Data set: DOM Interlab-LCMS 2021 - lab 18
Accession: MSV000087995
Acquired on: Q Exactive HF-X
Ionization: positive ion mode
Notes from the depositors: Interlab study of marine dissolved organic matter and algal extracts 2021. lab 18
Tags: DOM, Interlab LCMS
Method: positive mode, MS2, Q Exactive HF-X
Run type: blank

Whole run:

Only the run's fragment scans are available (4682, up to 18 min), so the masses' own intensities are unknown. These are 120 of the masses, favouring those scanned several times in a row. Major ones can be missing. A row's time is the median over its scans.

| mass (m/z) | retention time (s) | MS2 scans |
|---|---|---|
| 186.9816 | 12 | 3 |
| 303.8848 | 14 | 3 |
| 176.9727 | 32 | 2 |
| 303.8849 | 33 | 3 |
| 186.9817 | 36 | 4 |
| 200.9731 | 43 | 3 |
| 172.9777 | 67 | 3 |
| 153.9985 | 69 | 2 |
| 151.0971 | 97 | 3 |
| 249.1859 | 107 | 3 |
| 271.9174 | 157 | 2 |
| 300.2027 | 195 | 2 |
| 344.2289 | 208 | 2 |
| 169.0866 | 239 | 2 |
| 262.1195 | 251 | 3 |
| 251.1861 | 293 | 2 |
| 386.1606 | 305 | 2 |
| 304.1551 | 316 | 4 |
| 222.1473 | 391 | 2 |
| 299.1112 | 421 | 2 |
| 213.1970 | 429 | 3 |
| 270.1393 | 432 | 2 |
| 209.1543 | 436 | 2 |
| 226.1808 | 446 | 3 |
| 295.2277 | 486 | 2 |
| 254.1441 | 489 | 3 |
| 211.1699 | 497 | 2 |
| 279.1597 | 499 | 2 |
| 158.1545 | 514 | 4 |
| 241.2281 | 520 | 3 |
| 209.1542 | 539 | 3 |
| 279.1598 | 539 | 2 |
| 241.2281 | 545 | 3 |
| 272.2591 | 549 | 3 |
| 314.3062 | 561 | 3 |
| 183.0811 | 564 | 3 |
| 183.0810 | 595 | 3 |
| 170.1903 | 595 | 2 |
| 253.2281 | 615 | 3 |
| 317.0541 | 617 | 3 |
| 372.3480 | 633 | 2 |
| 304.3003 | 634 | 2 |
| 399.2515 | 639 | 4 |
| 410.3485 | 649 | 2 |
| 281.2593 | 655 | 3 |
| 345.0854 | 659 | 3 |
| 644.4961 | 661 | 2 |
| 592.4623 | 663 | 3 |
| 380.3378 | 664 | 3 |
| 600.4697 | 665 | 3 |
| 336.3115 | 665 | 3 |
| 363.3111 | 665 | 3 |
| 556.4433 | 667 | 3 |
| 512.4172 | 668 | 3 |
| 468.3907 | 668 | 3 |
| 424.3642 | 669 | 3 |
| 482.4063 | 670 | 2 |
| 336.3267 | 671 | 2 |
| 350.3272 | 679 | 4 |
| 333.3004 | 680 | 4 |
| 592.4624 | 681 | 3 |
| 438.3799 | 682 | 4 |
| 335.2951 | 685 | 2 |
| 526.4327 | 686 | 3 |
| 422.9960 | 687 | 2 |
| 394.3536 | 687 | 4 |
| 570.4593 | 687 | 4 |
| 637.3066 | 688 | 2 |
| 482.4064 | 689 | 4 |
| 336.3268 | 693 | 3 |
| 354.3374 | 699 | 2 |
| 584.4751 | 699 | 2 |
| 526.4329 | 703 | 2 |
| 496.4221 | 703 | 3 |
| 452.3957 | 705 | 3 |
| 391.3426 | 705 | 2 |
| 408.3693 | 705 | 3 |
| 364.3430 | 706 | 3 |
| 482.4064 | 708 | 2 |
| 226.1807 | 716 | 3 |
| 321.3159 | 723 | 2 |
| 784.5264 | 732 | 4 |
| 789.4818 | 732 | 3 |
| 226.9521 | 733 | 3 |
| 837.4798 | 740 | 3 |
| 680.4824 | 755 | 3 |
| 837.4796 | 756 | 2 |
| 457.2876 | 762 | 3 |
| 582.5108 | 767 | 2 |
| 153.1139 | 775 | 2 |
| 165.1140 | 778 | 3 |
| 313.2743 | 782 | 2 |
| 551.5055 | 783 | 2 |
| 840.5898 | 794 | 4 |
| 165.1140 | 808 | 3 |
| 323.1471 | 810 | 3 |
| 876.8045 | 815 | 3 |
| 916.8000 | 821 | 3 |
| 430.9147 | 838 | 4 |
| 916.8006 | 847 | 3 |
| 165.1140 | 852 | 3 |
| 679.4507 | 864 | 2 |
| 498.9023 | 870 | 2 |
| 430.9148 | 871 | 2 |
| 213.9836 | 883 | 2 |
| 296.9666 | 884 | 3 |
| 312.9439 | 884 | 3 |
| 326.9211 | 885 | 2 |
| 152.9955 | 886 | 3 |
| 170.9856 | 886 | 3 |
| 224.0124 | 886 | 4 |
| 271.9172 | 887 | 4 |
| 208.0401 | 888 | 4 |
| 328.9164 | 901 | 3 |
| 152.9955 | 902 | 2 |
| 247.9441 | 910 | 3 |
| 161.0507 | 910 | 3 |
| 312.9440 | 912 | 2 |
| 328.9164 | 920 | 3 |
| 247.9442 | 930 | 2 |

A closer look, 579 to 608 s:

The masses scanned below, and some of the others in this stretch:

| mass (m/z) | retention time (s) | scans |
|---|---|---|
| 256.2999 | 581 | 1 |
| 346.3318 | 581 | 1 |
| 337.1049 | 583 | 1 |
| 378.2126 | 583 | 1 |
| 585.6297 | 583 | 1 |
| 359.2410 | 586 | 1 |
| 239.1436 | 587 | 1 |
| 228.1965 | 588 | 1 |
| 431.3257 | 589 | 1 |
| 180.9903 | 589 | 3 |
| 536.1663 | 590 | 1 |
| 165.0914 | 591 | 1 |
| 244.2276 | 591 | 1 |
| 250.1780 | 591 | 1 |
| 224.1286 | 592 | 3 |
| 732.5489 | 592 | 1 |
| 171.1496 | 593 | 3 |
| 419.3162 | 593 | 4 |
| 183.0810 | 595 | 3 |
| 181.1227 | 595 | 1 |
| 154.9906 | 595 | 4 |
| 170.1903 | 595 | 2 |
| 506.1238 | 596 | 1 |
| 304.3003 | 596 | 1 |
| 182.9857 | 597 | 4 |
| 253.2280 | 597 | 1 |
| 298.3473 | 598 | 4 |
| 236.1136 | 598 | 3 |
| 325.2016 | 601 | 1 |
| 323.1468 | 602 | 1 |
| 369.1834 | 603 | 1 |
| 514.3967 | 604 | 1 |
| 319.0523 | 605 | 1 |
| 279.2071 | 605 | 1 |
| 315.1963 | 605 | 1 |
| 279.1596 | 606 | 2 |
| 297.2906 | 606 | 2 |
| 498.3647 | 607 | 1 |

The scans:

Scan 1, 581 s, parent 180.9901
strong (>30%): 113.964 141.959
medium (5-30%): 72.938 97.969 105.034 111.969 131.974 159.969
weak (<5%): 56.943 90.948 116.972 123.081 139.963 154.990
Likely inorganic or metal-containing ion.

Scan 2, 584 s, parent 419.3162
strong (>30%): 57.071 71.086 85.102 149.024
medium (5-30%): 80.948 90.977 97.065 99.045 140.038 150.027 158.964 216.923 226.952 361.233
C26H43O4+; most likely C26H42O4 as [M+H]+. No structure assigned. Likely class: Benzene and substituted derivatives.
Peaks: 149.024 C8H5O3+; 99.045 C5H7O2+; 97.065 C6H9O+; 85.102 C6H13+; 71.086 C5H11+; 57.071 C4H9+

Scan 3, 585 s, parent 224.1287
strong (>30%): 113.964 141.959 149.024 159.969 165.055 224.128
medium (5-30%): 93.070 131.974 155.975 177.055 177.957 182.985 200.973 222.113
Tentative composition C12H18NO3+. This spectrum alone may not be enough to confirm it. Some main peaks are unassigned, so the spectrum may be mixed.

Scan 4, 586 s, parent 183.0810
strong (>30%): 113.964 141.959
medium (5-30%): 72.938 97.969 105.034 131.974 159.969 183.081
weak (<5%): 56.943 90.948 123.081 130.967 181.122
Tentative composition C13H11O+. Some main peaks are unassigned, so the spectrum may be mixed.

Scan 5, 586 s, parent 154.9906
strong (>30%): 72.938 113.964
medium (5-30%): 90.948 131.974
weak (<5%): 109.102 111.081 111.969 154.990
Likely inorganic or metal-containing ion.

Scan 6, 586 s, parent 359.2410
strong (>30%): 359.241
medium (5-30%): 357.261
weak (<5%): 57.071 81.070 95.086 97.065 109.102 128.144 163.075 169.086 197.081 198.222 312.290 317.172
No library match. Formula: undetermined. By mass alone: 128.144 C8H18N+, 109.102 C8H13+, 97.065 C6H9O+, 95.086 C7H11+, 81.070 C6H9+, 57.071 C4H9+.

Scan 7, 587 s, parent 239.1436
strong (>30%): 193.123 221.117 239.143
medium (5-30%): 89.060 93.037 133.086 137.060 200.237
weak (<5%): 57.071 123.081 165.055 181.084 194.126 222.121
Tentative composition C17H19O+. This spectrum alone may not be enough to confirm it.

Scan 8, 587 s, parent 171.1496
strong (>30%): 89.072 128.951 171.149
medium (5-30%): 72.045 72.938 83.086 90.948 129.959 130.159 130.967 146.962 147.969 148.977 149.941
Tentative composition C9H19N2O+.

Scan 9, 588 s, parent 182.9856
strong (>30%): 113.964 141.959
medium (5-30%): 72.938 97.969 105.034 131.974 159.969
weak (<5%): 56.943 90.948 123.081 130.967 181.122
Likely inorganic or metal-containing ion.

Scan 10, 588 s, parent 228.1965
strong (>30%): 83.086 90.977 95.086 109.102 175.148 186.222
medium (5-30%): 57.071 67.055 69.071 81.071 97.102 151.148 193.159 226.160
Composition C13H26NO2+; not identified further.
Peaks: 193.159 C13H21O+ (H2O + NH3 lost); 175.148 C13H19+ (2 H2O + NH3 lost); 151.148 C11H19+ (C2H7NO2 lost); 109.102 C8H13+ (C5H13NO2 lost); 97.102 C7H13+ (C6H13NO2 lost); 95.086 C7H11+ (C6H15NO2 lost); 83.086 C6H11+ (C7H15NO2 lost); 81.071 C6H9+ (C7H17NO2 lost); 69.071 C5H9+ (C8H17NO2 lost); 67.055 C5H7+ (C8H19NO2 lost); 57.071 C4H9+ (C9H17NO2 lost)

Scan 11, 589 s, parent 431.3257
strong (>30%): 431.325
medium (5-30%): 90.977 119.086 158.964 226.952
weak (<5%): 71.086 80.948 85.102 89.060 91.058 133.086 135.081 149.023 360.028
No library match. Formula: undetermined. By mass alone: 135.081 C9H11O+, 133.086 C6H13O3+, 119.086 C9H11+, 89.060 C4H9O2+, 85.102 C6H13+, 71.086 C5H11+.

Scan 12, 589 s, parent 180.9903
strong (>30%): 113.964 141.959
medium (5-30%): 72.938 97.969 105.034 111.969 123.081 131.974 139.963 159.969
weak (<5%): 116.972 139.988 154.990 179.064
Likely inorganic or metal-containing ion.

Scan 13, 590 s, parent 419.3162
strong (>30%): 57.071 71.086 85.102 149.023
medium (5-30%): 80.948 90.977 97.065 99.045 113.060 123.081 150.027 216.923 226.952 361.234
C26H43O4+; most likely C26H42O4 as [M+H]+. No structure assigned. Likely class: Benzene and substituted derivatives.
Peaks: 149.023 C8H5O3+; 123.081 C8H11O+; 113.060 C6H9O2+; 99.045 C5H7O2+; 97.065 C6H9O+; 85.102 C6H13+; 71.086 C5H11+; 57.071 C4H9+

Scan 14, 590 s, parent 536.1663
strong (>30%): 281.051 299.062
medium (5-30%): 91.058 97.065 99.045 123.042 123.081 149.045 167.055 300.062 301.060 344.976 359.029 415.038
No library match. Formula: undetermined. By mass alone: 149.045 C5H9O5+, 123.081 C8H11O+, 99.045 C5H7O2+, 97.065 C6H9O+.

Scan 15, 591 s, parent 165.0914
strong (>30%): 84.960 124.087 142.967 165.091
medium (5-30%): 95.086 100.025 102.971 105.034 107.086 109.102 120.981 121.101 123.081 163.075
Composition C10H13O2+; not identified further.

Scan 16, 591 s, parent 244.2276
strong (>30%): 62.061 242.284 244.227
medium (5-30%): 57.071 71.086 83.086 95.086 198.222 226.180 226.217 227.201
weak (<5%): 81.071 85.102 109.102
Lipid: NAE 12:0 (C14H29NO2, [M+H]+). Branching and the place of the chain on the backbone are not determined.
Peaks: 244.227 C14H30NO2+ (precursor); 227.201 C14H27O2+ (NH3 lost); 226.217 C14H28NO+ (H2O lost); 198.222 C13H28N+ (CH2O2 lost); 109.102 C8H13+; 95.086 C7H11+; 85.102 C6H13+ (C8H17NO2 lost); 83.086 C6H11+ (C8H19NO2 lost); 71.086 C5H11+ (C9H19NO2 lost); 62.061 C2H8NO+ (C12H22O lost); 57.071 C4H9+ (C10H21NO2 lost)

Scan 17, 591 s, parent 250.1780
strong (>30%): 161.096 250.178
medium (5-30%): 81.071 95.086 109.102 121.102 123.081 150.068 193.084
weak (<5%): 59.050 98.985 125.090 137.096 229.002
Composition C13H25NNaO2+; not identified further. Another ion of the same compound would help confirm this.

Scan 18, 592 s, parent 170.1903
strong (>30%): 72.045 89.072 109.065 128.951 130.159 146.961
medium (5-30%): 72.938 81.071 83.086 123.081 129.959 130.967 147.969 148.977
Tentative composition C11H24N+. This spectrum alone may not be enough to confirm it. Some main peaks are unassigned, so the spectrum may be mixed.

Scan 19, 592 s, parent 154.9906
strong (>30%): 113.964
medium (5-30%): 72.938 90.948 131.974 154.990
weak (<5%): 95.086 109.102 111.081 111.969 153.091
Likely inorganic or metal-containing ion.

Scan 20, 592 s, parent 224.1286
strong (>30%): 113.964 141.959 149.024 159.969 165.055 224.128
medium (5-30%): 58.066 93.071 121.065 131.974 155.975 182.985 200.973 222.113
Tentative composition C12H18NO3+. This spectrum alone may not be enough to confirm it. Some main peaks are unassigned, so the spectrum may be mixed.

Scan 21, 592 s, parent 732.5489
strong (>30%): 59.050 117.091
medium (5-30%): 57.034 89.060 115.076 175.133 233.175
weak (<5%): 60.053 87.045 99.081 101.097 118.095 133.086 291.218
[M+NH4]+ of C36H74O13: PPG (12), CC(O)COC(C)COC(C)COC(C)COC(C)COC(C)COC(C)COC(C)COC(C)COC(C)COC(C)COC(C)CO. Likely class: Organooxygen compounds.
Peaks: 233.175 C12H25O4+; 175.133 C9H19O3+; 133.086 C6H13O3+; 117.091 C6H13O2+; 115.076 C6H11O2+; 89.060 C4H9O2+ (piece *COC(C)CO); 59.050 C3H7O+; 57.034 C3H5O+
Possible structures for C36H74O13 [M+NH4]+ (probability): PPG (12), CC(O)COC(C)COC(C)COC(C)COC(C)COC(C)COC(C)COC(C)COC(C)COC(C)COC(C)COC(C)CO: 0.94; something else: 0.06

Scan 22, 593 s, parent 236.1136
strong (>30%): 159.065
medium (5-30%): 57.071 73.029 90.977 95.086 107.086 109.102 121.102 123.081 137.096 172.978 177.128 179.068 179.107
[M+NH4]+ of C9H14O6; best candidate, uncertain: triacetin, CC(=O)OCC(COC(C)=O)OC(C)=O.
Peaks: 159.065 C7H11O4+ (C2H7NO2 lost); 123.081 C8H11O+; 109.102 C8H13+ (CH5NO6 lost); 107.086 C8H11+; 95.086 C7H11+ (C2H7NO6 lost); 73.029 C3H5O2+ (C6H13NO4 lost); 57.071 C4H9+ (C5H9NO6 lost)
Possible structures for C9H14O6 [M+NH4]+ (probability): triacetin, CC(=O)OCC(COC(C)=O)OC(C)=O: 0.57; dimethyl 3-acetyloxypentanedioate, COC(=O)CC(CC(=O)OC)OC(C)=O: 0.04; something else: 0.39

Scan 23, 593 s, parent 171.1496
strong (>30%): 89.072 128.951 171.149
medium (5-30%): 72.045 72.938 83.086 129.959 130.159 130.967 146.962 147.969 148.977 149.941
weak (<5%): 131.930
Tentative composition C9H19N2O+.

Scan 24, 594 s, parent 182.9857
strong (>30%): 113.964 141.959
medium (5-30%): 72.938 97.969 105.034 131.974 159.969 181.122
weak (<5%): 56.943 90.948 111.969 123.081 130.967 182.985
Likely inorganic or metal-containing ion.

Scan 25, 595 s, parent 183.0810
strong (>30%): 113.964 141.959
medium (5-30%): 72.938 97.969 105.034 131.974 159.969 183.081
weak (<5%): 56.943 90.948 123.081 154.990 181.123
Tentative composition C13H11O+. Some main peaks are unassigned, so the spectrum may be mixed.

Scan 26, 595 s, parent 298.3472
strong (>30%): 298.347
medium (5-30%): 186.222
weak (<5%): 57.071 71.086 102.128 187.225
Composition C20H44N+; not identified further. Likely class: Organonitrogen compounds.
Peaks: 298.347 C20H44N+ (precursor); 186.222 C12H28N+ (C8H16 lost); 102.128 C6H16N+ (C14H28 lost); 71.086 C5H11+; 57.071 C4H9+

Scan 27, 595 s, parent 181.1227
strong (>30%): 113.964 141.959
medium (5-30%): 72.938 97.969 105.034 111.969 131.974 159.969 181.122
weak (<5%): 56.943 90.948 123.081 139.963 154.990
Tentative composition C11H17O2+. This spectrum alone may not be enough to confirm it. Some main peaks are unassigned, so the spectrum may be mixed.

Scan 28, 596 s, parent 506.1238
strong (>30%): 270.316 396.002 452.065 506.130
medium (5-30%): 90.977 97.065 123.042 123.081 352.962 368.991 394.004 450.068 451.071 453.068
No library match. Formula: undetermined. By mass alone: 123.081 C8H11O+, 97.065 C6H9O+.

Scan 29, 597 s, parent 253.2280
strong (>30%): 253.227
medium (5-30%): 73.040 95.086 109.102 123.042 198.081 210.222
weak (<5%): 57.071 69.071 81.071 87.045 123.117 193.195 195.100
Tentative composition C15H29N2O+.
Peaks: 253.227 C15H29N2O+ (precursor); 210.222 C14H28N+ (HNCO lost); 193.195 C14H25+ (CH4N2O lost); 123.117 C9H15+ (C6H14N2O lost); 109.102 C8H13+ (C7H16N2O lost); 95.086 C7H11+ (C8H18N2O lost); 81.071 C6H9+ (C9H20N2O lost); 73.040 C2H5N2O+ (C13H24 lost); 69.071 C5H9+ (C10H20N2O lost); 57.071 C4H9+ (C11H20N2O lost)

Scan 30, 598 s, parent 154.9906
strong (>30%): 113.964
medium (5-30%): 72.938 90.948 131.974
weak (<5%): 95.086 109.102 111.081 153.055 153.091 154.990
Likely inorganic or metal-containing ion.

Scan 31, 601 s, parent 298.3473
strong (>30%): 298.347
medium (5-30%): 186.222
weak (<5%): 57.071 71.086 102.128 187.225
Composition C20H44N+; not identified further. Likely class: Organonitrogen compounds.
Peaks: 298.347 C20H44N+ (precursor); 186.222 C12H28N+ (C8H16 lost); 102.128 C6H16N+ (C14H28 lost); 71.086 C5H11+; 57.071 C4H9+

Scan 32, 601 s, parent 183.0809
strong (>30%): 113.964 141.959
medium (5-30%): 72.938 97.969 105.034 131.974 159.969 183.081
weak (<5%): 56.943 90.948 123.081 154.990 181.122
Tentative composition C13H11O+. Some main peaks are unassigned, so the spectrum may be mixed.

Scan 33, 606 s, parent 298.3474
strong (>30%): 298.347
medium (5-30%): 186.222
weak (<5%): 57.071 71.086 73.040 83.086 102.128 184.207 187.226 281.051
Composition C20H44N+; not identified further. Likely class: Organonitrogen compounds.
Peaks: 298.347 C20H44N+ (precursor); 186.222 C12H28N+ (C8H16 lost); 102.128 C6H16N+ (C14H28 lost); 83.086 C6H11+; 71.086 C5H11+; 57.071 C4H9+

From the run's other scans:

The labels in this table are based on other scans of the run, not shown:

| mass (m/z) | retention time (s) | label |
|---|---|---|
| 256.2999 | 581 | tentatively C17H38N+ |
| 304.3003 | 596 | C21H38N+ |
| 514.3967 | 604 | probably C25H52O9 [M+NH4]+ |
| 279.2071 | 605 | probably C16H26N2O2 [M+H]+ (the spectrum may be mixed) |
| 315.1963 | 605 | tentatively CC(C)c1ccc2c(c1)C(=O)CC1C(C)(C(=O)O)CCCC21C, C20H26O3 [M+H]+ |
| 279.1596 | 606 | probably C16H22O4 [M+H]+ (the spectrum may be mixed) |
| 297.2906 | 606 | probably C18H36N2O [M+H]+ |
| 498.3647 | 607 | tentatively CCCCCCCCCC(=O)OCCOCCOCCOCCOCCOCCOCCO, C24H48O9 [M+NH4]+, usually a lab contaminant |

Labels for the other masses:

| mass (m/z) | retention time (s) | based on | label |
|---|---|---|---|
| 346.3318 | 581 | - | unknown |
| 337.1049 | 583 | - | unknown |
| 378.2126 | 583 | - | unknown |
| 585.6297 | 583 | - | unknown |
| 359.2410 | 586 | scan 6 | unknown |
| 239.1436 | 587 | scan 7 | tentatively C17H19O+ |
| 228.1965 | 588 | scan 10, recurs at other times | C13H26NO2+ (perhaps background, or a peak's tail) |
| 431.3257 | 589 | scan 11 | unknown |
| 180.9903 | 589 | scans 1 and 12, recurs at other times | probably an inorganic or metal-containing ion (perhaps background, or a peak's tail) |
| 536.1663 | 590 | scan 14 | unknown |
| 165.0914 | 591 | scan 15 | probably C10H13O2+ |
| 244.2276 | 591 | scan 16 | NAE 12:0, C14H29NO2 [M+H]+ |
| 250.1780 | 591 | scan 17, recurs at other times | probably C13H25NNaO2+ (perhaps background, or a peak's tail) |
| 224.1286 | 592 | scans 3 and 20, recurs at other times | tentatively C12H18NO3+ (the spectrum may be mixed) (perhaps background, or a peak's tail) |
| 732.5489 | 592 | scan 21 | PPG (12), C36H74O13 [M+NH4]+, usually a lab contaminant |
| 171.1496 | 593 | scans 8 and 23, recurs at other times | tentatively C9H19N2O+ (perhaps background, or a peak's tail) |
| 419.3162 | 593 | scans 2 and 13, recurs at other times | probably C26H42O4 [M+H]+ (perhaps background, or a peak's tail) |
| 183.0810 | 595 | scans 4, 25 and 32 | tentatively C13H11O+ (the spectrum may be mixed) |
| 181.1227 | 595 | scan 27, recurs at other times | tentatively C11H17O2+ (the spectrum may be mixed) (perhaps background, or a peak's tail) |
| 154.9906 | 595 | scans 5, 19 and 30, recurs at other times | probably an inorganic or metal-containing ion (perhaps background, or a peak's tail) |
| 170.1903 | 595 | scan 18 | tentatively C11H24N+ (the spectrum may be mixed) |
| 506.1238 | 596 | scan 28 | unknown |
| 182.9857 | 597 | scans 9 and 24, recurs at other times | probably an inorganic or metal-containing ion (perhaps background, or a peak's tail) |
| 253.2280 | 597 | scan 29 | tentatively C15H29N2O+ |
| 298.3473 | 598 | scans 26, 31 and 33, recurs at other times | C20H44N+ (perhaps background, or a peak's tail) |
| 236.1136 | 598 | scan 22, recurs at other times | tentatively triacetin, C9H14O6 [M+NH4]+ (perhaps background, or a peak's tail) |
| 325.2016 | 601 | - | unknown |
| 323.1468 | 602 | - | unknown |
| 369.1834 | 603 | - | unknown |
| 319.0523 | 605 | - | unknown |